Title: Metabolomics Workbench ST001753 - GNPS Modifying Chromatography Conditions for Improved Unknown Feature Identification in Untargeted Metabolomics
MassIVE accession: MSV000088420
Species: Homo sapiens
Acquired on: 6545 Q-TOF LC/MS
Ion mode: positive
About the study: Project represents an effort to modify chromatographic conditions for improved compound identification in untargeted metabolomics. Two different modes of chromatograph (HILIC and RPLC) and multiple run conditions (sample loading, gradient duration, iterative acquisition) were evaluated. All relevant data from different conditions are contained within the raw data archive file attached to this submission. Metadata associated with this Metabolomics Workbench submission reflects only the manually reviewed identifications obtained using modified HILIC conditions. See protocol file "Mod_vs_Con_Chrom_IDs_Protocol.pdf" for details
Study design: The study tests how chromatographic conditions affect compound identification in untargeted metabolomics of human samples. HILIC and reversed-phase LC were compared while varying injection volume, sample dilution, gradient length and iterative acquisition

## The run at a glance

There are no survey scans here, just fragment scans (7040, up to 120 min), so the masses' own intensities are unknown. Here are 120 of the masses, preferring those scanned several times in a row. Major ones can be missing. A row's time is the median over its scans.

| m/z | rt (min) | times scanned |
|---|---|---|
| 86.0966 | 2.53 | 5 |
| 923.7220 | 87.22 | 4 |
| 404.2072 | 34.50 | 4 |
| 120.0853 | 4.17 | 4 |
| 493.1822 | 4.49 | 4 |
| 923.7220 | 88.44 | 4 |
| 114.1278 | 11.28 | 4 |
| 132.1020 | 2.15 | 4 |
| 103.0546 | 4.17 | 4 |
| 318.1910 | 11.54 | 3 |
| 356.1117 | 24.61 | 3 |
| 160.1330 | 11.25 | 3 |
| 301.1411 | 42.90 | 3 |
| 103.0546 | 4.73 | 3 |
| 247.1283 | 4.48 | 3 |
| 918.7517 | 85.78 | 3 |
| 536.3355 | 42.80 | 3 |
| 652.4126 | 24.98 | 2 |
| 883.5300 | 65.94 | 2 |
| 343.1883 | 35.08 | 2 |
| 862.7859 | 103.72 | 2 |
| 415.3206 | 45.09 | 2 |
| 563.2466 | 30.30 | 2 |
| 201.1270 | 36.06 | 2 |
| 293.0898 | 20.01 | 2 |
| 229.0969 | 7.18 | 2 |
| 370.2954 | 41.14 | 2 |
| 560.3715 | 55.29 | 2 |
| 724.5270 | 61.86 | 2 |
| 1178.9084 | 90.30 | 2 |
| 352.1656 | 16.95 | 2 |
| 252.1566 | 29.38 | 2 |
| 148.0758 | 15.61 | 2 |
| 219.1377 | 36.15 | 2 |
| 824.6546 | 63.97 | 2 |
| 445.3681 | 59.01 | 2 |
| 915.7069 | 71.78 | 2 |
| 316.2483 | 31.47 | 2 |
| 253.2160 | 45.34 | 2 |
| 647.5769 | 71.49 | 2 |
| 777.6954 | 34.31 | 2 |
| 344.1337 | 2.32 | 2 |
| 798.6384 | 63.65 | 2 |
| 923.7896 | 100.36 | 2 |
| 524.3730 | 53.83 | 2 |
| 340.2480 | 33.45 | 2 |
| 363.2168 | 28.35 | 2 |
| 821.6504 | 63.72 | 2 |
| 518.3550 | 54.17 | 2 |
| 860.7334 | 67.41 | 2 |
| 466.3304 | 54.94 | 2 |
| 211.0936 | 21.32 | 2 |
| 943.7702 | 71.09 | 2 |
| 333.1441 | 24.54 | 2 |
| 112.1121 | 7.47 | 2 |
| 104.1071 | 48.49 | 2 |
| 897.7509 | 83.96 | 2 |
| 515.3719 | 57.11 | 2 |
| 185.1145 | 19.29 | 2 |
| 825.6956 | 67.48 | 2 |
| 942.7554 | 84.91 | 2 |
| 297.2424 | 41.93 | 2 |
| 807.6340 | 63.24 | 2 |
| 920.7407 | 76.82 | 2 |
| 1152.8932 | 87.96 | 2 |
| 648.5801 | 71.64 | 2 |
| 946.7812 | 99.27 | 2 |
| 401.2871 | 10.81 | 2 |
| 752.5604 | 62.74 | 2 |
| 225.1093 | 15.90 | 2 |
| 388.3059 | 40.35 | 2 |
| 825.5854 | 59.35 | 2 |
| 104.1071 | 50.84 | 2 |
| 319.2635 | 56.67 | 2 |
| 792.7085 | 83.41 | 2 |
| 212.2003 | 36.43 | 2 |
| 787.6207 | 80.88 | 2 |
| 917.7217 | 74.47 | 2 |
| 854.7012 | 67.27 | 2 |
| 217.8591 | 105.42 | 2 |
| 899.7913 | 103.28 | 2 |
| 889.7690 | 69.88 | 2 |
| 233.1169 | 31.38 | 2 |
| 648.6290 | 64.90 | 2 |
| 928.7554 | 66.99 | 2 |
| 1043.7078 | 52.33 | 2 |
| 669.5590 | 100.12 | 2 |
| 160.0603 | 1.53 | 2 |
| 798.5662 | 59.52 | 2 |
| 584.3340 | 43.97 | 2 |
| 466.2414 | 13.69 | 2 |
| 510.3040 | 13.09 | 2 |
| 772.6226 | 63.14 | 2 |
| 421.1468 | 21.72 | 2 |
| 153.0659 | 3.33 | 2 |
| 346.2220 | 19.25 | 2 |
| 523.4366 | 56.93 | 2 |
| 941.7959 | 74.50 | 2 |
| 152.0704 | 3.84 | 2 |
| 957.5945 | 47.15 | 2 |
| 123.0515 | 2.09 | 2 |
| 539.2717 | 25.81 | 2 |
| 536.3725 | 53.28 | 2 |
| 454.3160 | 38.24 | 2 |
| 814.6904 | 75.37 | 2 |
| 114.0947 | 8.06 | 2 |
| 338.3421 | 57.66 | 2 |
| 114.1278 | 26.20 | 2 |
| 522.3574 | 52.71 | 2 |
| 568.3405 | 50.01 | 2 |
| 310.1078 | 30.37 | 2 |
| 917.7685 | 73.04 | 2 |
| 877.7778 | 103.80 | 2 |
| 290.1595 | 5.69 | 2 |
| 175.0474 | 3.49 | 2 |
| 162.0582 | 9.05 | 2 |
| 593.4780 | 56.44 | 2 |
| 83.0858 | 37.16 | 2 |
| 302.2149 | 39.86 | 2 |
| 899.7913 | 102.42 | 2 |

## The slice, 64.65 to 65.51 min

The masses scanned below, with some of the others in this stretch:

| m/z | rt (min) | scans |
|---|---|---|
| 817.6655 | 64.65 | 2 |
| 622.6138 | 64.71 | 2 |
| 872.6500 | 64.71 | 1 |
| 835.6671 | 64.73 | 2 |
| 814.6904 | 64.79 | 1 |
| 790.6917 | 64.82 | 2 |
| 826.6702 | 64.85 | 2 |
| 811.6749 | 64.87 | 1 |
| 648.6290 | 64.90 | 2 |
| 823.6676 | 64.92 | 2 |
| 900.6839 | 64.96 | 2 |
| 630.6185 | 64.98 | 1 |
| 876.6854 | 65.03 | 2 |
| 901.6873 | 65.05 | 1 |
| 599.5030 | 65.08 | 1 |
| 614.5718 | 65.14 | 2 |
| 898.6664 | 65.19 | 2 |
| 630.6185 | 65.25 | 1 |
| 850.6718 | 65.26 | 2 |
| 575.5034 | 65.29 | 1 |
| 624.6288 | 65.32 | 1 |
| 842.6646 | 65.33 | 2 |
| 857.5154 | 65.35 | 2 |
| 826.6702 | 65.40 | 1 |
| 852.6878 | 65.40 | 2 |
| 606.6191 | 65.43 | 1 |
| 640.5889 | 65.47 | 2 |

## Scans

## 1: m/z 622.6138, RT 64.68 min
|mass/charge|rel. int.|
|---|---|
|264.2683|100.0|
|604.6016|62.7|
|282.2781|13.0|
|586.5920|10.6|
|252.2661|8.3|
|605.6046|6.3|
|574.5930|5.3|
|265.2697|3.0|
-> ceramide; Cer 18:1;O2/22:0; C40H79NO3; [M+H]+.
Peaks: 264.2683 C18H34N+; 282.2781 C18H36NO+; 574.5930 C39H76NO+ (loss of CH4O2); 586.5920 C40H76NO+ (loss of 2 H2O); 604.6016 C40H78NO2+ (loss of H2O)

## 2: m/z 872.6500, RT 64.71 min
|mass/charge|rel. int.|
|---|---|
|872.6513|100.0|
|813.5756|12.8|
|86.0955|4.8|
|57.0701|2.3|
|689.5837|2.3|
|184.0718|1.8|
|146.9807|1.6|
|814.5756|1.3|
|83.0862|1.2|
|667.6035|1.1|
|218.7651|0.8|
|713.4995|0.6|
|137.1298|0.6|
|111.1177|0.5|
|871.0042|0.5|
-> Likely formula C50H92NO7P ([M+Na]+, ion C50H92NNaO7P+). (p = 0.93).
Peaks: 57.0701 C4H9+; 83.0862 C6H11+; 86.0955 C5H12N+; 146.9807 C2H5NaO4P+; 813.5756 C47H83NaO7P+ (loss of C3H9N); 872.6513 precursor

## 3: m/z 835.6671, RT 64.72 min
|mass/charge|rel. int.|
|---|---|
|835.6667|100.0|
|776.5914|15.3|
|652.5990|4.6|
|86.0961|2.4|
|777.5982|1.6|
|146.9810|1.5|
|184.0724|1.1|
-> [M+Na]+ of SM 42:2;O2, C47H93N2O6P. (p = 0.98).
Peaks: 86.0961 C5H12N+; 146.9810 C2H5NaO4P+; 776.5914 C44H84NNaO6P+ (loss of C3H9N); 835.6667 precursor

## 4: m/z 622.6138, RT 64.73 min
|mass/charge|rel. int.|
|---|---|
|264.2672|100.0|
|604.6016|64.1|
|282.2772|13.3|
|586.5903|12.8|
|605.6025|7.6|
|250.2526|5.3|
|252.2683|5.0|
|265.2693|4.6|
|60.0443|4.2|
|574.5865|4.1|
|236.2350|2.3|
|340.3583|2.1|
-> The fragments point to ceramide: Cer 18:1;O2/22:0, C40H79NO3, [M+H]+. Double-bond positions are not determined.
Peaks: 60.0443 C2H6NO+; 250.2526 C17H32N+; 252.2683 C17H34N+; 264.2672 C18H34N+; 282.2772 C18H36NO+; 586.5903 C40H76NO+ (loss of 2 H2O); 604.6016 C40H78NO2+ (loss of H2O)

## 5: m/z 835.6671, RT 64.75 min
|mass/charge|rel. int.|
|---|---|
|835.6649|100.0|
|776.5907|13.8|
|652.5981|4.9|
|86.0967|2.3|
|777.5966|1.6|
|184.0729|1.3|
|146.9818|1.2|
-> [M+Na]+ of SM 42:2;O2, C47H93N2O6P. (p = 0.98).
Peaks: 86.0967 C5H12N+; 146.9818 C2H5NaO4P+; 776.5907 C44H84NNaO6P+ (loss of C3H9N); 835.6649 precursor

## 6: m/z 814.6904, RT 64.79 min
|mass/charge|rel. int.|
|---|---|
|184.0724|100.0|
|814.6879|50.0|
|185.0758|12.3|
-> Tentatively the lipid SM 42:2;O2 (C47H93N2O6P, [M+H]+). What was isolated is the M+1 isotope of that ion. (p = 0.62)

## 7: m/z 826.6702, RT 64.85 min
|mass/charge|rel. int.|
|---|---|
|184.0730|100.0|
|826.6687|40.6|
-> Likely formula C48H92NO7P ([M+H]+, ion C48H93NO7P+). (p = 0.87).
Peaks: 184.0730 C5H15NO4P+; 826.6687 precursor

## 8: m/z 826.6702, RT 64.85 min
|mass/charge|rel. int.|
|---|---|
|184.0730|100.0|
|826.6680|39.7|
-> Likely formula C48H92NO7P ([M+H]+, ion C48H93NO7P+). (p = 0.79). Likely class: Glycerophospholipids. A better scan would help confirm this.
Peaks: 184.0730 C5H15NO4P+; 826.6680 precursor

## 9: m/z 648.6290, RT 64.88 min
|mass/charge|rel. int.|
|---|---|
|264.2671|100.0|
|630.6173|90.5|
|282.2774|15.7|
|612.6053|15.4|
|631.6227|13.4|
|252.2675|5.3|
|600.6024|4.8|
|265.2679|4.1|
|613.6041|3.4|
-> ceramide; Cer 18:1;O2/24:1; C42H81NO3; [M+H]+.
Peaks: 252.2675 C17H34N+; 264.2671 C18H34N+; 282.2774 C18H36NO+; 612.6053 C42H78NO+ (loss of 2 H2O); 630.6173 C42H80NO2+ (loss of H2O)

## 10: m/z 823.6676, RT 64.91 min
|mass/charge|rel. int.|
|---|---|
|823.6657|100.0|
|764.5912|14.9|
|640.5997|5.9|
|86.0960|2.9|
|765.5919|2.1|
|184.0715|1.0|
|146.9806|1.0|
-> Likely formula C46H93N2O6P ([M+Na]+, ion C46H93N2NaO6P+). (p = 0.88).
Peaks: 86.0960 C5H12N+; 764.5912 C43H84NNaO6P+ (loss of C3H9N); 823.6657 precursor

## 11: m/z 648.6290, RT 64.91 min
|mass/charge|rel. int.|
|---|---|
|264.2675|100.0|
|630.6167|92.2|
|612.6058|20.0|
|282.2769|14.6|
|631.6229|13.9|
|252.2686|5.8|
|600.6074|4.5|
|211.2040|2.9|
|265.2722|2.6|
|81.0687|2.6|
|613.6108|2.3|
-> Lipid: Cer 18:1;O2/24:1 (C42H81NO3, [M+H]+).
Peaks: 252.2686 C17H34N+; 264.2675 C18H34N+; 600.6074 C41H78NO+ (loss of CH4O2); 612.6058 C42H78NO+ (loss of 2 H2O); 630.6167 C42H80NO2+ (loss of H2O)

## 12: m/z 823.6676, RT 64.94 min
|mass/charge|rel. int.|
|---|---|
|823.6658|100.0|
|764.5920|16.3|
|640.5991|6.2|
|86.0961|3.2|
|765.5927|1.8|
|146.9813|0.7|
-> Likely formula C46H93N2O6P ([M+Na]+, ion C46H93N2NaO6P+). (p = 0.89).
Peaks: 86.0961 C5H12N+; 146.9813 C2H5NaO4P+; 764.5920 C43H84NNaO6P+ (loss of C3H9N); 823.6658 precursor

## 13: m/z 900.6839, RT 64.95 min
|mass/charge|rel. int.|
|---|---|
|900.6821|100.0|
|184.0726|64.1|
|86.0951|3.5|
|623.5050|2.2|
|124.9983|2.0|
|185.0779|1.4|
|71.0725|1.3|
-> The ion is C54H95NO7P+. (p = 0.93).
Peaks: 184.0726 C5H15NO4P+; 900.6821 precursor

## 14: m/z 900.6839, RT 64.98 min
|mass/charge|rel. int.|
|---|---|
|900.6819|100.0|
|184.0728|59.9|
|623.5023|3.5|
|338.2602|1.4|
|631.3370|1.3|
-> Tentatively the lipid PC O-46:8 (C54H94NO7P, [M+H]+). (p = 0.68).
Peaks: 184.0728 C5H15NO4P+; 900.6819 precursor

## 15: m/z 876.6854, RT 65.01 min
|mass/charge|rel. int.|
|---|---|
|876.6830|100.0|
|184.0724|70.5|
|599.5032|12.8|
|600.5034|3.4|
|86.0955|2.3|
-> Level 3: PC O-44:6 | C52H94NO7P | [M+H]+.
Peaks: 184.0724 C5H15NO4P+; 599.5032 C39H67O4+; 876.6830 precursor

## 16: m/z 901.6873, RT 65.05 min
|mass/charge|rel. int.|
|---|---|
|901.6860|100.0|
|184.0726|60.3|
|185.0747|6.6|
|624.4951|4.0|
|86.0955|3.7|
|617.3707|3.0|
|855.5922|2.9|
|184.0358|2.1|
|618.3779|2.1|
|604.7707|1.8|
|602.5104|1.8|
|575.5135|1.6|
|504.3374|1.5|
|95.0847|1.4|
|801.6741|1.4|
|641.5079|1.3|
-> Tentatively the lipid PC O-46:8 (C54H94NO7P, [M+H]+). What was isolated is the M+1 isotope of that ion. (p = 0.64)

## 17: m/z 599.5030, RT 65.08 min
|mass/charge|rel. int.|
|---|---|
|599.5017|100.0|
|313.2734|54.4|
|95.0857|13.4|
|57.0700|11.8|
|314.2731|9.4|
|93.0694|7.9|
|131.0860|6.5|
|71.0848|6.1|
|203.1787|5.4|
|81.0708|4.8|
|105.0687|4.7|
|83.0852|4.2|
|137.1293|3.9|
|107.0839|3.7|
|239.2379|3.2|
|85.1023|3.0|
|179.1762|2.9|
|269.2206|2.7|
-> Ion formula probably C39H67O4+. (p = 0.84).
Peaks: 57.0700 C4H9+; 71.0848 C5H11+; 83.0852 C6H11+; 93.0694 C7H9+; 95.0857 C7H11+; 105.0687 C8H9+; 131.0860 C10H11+; 203.1787 C15H23+; 313.2734 C19H37O3+; 599.5017 precursor

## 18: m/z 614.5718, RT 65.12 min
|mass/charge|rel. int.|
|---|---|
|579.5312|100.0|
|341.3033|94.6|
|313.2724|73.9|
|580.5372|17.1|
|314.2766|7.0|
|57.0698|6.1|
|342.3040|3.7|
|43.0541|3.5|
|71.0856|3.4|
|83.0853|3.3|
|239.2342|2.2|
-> diacylglycerol; DG 16:0_18:0; C37H72O5; [M+NH4]+.
Peaks: 57.0698 C4H9+; 313.2724 C19H37O3+; 341.3033 C21H41O3+; 579.5312 C37H71O4+ (loss of H2O + NH3)

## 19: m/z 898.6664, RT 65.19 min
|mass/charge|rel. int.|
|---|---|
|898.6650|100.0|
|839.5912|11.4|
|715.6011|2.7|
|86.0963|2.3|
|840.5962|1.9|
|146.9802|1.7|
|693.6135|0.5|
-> Likely formula C52H94NO7P ([M+Na]+, ion C52H94NNaO7P+). (p = 0.97). Likely class: Glycerophospholipids.
Peaks: 86.0963 C5H12N+; 839.5912 C49H85NaO7P+ (loss of C3H9N); 898.6650 precursor

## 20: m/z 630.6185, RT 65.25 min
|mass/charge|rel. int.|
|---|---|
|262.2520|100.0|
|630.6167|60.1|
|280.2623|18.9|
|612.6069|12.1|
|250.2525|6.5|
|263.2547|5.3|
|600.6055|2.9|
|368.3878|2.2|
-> The ion is C42H80NO2+. (p = 1.00).
Peaks: 250.2525 C17H32N+; 262.2520 C18H32N+; 280.2623 C18H34NO+; 612.6069 C42H78NO+ (loss of H2O); 630.6167 precursor

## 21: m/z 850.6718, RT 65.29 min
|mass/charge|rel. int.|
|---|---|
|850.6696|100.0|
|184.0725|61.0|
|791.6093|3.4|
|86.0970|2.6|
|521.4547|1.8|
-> Lipid: PC O-42:5 (C50H92NO7P, [M+H]+).
Peaks: 86.0970 C5H12N+; 184.0725 C5H15NO4P+; 850.6696 precursor

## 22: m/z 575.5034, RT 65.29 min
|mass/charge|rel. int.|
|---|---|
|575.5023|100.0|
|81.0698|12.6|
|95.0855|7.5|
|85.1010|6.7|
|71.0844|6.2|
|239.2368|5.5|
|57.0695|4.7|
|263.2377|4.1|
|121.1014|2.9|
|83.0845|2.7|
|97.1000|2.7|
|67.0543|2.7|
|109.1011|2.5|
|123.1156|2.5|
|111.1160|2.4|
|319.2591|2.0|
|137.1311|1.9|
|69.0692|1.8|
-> The ion is C37H67O4+. (p = 1.00).
Peaks: 57.0695 C4H9+; 67.0543 C5H7+; 69.0692 C5H9+; 71.0844 C5H11+; 81.0698 C6H9+; 83.0845 C6H11+; 85.1010 C6H13+; 95.0855 C7H11+; 97.1000 C7H13+; 109.1011 C8H13+; 111.1160 C8H15+; 121.1014 C9H13+; 123.1156 C9H15+; 239.2368 C16H31O+; 575.5023 precursor

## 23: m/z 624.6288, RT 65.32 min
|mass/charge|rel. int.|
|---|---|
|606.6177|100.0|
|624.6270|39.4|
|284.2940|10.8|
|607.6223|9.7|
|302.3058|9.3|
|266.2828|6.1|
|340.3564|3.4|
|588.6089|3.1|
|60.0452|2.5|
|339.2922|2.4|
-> Lipid Cer 40:0;O2 (C40H81NO3, [M+H]+), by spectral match. Sum composition; the individual chains are not resolved.
Peaks: 266.2828 C18H36N+; 284.2940 C18H38NO+; 302.3058 C18H40NO2+; 340.3564 C22H46NO+; 588.6089 C40H78NO+ (loss of 2 H2O); 606.6177 C40H80NO2+ (loss of H2O); 624.6270 precursor

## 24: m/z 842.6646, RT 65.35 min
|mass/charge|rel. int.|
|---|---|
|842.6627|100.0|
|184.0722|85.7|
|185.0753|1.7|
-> Likely formula C48H92NO8P ([M+H]+, ion C48H93NO8P+). (p = 1.00).
Peaks: 184.0722 C5H15NO4P+; 842.6627 precursor

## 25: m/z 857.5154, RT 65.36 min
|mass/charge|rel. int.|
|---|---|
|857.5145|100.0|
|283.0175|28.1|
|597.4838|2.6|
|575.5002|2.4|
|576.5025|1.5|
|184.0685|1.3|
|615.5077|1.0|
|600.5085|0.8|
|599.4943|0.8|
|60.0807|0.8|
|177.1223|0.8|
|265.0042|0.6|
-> Likely formula C43H79O13P ([M+Na]+, ion C43H79NaO13P+). (p = 0.96). Likely class: Glycerophospholipids.
Peaks: 283.0175 C6H13NaO9P+; 857.5145 precursor

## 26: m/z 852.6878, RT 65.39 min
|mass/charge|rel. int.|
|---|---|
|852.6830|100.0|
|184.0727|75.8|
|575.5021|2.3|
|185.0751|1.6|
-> ether phosphatidylcholine; PC O-42:4; C50H94NO7P; [M+H]+.
Peaks: 184.0727 C5H15NO4P+; 852.6830 precursor

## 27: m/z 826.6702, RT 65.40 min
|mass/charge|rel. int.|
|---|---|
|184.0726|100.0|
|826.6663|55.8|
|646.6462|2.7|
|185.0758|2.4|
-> [M+H]+ of PC O-40:3, C48H92NO7P (rule-based lipid annotation). Sum composition; the individual chains are not resolved.
Peaks: 184.0726 C5H15NO4P+; 826.6663 precursor

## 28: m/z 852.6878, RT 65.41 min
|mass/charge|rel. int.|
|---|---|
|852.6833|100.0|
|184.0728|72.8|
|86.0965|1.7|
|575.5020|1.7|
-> Likely formula C50H94NO7P ([M+H]+, ion C50H95NO7P+). (p = 0.82).
Peaks: 184.0728 C5H15NO4P+; 852.6833 precursor

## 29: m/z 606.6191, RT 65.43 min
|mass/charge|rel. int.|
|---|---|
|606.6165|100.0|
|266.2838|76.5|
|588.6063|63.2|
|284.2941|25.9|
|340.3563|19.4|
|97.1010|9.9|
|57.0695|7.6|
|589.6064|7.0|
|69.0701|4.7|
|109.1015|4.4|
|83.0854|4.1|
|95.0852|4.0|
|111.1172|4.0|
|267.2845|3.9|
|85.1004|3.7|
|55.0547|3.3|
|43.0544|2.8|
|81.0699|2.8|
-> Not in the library, but it fragments like Cer 40:1;O2 offset by -15.9949 = -O. 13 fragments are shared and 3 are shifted. That gives C40H79NO2 ([M+H]+). Treat the relationship as a lead only.
Peaks: 95.0852 C7H11+; 97.1010 C7H13+; 109.1015 C8H13+; 111.1172 C8H15+; 266.2838 C18H36N+; 284.2941 C18H38NO+; 340.3563 C22H46NO+; 588.6063 C40H78NO+ (loss of H2O); 606.6165 precursor

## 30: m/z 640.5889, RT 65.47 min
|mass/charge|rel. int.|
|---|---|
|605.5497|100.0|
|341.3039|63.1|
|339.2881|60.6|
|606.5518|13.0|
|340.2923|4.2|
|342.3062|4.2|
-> DG 18:0_18:1, C39H74O5, [M+NH4]+; diacylglycerol by its class-specific fragments.
Peaks: 339.2881 C21H39O3+; 341.3039 C21H41O3+; 605.5497 C39H73O4+ (loss of H2O + NH3)

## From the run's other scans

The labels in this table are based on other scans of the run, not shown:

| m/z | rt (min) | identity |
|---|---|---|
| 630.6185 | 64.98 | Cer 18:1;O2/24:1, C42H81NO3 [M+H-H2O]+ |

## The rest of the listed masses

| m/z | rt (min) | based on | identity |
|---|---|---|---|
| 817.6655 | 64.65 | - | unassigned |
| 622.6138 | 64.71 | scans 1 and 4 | Cer 18:1;O2/22:0, C40H79NO3 [M+H]+ |
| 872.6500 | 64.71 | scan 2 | probably C50H92NO7P [M+Na]+ |
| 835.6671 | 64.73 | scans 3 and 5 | SM 42:2;O2, C47H93N2O6P [M+Na]+ |
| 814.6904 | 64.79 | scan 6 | perhaps an isotope peak of C47H94N2O6P+ |
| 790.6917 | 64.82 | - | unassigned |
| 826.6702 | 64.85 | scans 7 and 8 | probably C48H92NO7P [M+H]+ |
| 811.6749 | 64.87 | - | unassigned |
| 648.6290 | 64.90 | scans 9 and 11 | Cer 18:1;O2/24:1, C42H81NO3 [M+H]+ |
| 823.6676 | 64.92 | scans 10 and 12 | probably C46H93N2O6P [M+Na]+ |
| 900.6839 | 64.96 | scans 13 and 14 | tentatively PC O-46:8, C54H94NO7P [M+H]+ |
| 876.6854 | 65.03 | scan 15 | PC O-44:6, C52H94NO7P [M+H]+ |
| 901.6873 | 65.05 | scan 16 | perhaps an isotope peak of C54H95NO7P+ |
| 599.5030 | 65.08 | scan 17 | tentatively C39H67O4+ |
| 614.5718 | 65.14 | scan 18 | DG 16:0_18:0, C37H72O5 [M+NH4]+ |
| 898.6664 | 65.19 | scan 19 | probably C52H94NO7P [M+Na]+ |
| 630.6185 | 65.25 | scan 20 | C42H80NO2+ |
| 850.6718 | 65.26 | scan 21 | PC O-42:5, C50H92NO7P [M+H]+ |
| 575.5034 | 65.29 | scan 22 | C37H67O4+ |
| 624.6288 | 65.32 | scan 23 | putatively Cer 40:0;O2, C40H81NO3 [M+H]+ |
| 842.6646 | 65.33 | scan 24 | probably C48H92NO8P [M+H]+ |
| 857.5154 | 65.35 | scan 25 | probably C43H79O13P [M+Na]+ |
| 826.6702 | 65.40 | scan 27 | PC O-40:3, C48H92NO7P [M+H]+ |
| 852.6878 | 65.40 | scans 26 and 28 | PC O-42:4, C50H94NO7P [M+H]+ |
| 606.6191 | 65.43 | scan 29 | probably C40H79NO2 [M+H]+ |
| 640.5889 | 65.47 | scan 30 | DG 18:0_18:1, C39H74O5 [M+NH4]+ |